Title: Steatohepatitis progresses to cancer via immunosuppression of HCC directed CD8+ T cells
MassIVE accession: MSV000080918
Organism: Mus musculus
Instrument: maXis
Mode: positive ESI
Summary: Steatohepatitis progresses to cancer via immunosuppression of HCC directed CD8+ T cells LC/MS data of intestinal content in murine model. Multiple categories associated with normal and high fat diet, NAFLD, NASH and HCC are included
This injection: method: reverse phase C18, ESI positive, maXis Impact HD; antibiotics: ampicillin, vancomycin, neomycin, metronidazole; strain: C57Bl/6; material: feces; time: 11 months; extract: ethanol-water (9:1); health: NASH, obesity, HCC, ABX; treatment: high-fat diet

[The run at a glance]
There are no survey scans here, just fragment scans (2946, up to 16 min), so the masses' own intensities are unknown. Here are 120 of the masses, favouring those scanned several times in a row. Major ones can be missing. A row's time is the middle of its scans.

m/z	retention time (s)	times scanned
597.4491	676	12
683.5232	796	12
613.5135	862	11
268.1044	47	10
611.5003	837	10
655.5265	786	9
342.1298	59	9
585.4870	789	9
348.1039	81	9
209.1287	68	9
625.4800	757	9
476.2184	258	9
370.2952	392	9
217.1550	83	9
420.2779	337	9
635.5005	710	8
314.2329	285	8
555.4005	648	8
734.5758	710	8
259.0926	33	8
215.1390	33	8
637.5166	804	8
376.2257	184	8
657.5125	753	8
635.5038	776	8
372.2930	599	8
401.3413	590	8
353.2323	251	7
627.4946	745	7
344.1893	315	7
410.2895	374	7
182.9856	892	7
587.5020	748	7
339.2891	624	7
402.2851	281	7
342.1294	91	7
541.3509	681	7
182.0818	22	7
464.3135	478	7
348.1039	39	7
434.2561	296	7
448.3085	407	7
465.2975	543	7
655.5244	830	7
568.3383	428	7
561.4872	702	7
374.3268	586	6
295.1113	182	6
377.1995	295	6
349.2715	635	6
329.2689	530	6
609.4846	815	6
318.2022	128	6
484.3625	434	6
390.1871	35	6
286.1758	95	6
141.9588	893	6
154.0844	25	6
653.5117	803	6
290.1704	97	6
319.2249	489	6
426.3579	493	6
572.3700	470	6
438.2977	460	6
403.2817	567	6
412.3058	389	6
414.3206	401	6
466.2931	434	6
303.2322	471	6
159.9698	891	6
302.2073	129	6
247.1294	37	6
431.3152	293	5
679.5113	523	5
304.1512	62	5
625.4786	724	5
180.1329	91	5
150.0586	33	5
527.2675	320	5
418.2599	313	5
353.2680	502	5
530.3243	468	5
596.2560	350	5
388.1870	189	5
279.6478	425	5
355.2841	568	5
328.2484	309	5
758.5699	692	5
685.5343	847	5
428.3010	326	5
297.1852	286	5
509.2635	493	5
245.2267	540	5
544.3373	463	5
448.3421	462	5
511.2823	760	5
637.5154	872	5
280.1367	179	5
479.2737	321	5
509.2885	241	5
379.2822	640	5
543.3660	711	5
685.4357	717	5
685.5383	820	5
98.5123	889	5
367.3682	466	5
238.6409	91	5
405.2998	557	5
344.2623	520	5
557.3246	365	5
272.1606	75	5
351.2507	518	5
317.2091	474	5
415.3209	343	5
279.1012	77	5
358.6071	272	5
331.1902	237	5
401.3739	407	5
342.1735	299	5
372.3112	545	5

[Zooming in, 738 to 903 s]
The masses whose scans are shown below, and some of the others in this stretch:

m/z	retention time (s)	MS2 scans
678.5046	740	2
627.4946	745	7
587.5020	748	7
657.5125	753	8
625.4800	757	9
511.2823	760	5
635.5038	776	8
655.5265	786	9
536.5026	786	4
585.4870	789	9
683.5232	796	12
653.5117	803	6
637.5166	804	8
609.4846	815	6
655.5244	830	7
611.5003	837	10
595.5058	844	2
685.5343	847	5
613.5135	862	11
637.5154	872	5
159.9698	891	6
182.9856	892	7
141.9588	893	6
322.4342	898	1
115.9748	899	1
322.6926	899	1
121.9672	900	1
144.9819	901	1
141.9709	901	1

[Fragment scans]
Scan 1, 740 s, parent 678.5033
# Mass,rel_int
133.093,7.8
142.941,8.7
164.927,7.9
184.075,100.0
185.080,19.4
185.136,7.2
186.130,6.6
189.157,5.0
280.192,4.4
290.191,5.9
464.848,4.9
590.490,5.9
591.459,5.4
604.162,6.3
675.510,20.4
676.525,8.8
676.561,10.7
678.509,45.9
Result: Tentatively the lipid PC 28:0 (C36H72NO8P, [M+H]+). Estimated probability 0.58.
Fragment ions: m/z 184.075 C12H10NO+; m/z 280.192 C16H26NO3+; m/z 290.191 C21H24N+; m/z 590.490 C33H69NO5P+ (C3H4O3 lost); m/z 678.509 precursor

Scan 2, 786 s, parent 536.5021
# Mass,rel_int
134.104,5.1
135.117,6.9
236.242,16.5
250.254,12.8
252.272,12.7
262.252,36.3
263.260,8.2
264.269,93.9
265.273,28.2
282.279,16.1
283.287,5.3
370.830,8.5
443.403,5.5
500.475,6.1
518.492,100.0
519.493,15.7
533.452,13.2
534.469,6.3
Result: Level 3: Cer 34:2;O2 | C34H65NO3 | [M+H]+.
Fragment ions: m/z 135.117 C10H15+; m/z 250.254 C17H32N+; m/z 262.252 C18H32N+; m/z 264.269 C18H34N+; m/z 282.279 C18H36NO+; m/z 518.492 C34H64NO2+ (H2O lost)

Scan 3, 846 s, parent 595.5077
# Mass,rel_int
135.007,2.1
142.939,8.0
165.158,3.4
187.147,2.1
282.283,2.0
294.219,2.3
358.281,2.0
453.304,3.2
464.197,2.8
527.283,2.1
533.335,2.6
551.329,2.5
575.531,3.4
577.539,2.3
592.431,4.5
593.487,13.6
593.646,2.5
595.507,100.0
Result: Tentative composition C40H67O3+. This ion alone may not settle the call.

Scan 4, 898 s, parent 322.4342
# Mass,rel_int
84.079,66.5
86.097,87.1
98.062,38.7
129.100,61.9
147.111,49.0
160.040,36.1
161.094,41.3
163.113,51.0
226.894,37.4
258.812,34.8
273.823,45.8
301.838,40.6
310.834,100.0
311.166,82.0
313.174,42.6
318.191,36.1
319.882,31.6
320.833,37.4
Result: Low-mass fragments fit 86.097 C5H12N+. Often a marker: 86.097 (leucine or isoleucine immonium); isomers are possible.

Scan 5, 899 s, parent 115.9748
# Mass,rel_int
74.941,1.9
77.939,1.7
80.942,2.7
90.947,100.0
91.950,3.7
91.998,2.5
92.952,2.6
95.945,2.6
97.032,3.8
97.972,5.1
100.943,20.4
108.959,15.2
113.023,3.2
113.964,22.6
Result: Likely inorganic or metal-containing ion. Estimated probability 0.65.

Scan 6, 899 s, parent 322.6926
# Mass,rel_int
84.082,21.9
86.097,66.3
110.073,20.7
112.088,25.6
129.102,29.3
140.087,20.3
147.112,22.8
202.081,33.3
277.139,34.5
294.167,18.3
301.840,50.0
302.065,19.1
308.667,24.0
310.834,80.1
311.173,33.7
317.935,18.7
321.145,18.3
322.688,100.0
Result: Low-mass fragments fit 86.097 C5H12N+. Often a marker: 86.097 (leucine or isoleucine immonium); isomers are possible.

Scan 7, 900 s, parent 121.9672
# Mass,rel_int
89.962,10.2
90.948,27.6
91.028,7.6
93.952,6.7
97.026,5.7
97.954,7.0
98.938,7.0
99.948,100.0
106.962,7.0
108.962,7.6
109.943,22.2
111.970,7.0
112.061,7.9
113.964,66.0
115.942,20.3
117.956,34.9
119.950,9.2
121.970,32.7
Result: Likely inorganic or metal-containing ion. Estimated probability 0.80.

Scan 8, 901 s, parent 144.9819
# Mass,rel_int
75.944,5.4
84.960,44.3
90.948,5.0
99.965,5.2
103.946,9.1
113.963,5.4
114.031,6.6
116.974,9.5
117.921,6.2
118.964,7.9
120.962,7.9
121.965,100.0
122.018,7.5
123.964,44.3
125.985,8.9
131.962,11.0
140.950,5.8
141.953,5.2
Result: Likely inorganic or metal-containing ion. This scan alone may not settle the call. Estimated probability 0.74.

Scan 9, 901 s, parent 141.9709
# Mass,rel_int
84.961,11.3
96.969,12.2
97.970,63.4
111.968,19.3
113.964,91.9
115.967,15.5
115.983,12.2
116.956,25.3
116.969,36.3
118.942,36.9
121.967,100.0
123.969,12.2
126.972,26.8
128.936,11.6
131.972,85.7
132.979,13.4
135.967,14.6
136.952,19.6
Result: Likely inorganic or metal-containing ion. Estimated probability 0.65.

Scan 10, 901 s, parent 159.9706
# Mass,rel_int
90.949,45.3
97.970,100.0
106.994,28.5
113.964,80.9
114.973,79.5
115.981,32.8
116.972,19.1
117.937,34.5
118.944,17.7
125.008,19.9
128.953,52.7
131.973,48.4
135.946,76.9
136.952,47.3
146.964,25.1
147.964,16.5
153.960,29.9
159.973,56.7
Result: Likely inorganic or metal-containing ion. This scan alone may not settle the call. Estimated probability 0.78.

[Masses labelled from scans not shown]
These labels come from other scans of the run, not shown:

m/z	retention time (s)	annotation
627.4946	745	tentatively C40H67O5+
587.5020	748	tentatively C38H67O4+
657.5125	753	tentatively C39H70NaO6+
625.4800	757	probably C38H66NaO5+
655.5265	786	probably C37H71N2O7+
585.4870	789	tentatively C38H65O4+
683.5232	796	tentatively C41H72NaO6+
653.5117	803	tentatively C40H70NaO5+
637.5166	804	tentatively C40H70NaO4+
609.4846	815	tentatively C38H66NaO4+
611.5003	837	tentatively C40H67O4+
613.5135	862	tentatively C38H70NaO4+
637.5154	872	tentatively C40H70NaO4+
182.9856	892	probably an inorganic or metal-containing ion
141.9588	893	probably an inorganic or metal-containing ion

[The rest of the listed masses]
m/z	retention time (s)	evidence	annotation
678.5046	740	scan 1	tentatively PC 28:0, C36H72NO8P [M+H]+
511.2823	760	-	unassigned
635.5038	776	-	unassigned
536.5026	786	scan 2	Cer 34:2;O2, C34H65NO3 [M+H]+
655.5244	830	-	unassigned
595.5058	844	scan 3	tentatively C40H67O3+
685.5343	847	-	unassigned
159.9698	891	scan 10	probably an inorganic or metal-containing ion
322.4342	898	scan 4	unassigned
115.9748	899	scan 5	probably an inorganic or metal-containing ion
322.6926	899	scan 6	unassigned
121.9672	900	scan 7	probably an inorganic or metal-containing ion
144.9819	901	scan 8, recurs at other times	probably an inorganic or metal-containing ion (perhaps background, or a peak's tail)
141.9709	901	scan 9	probably an inorganic or metal-containing ion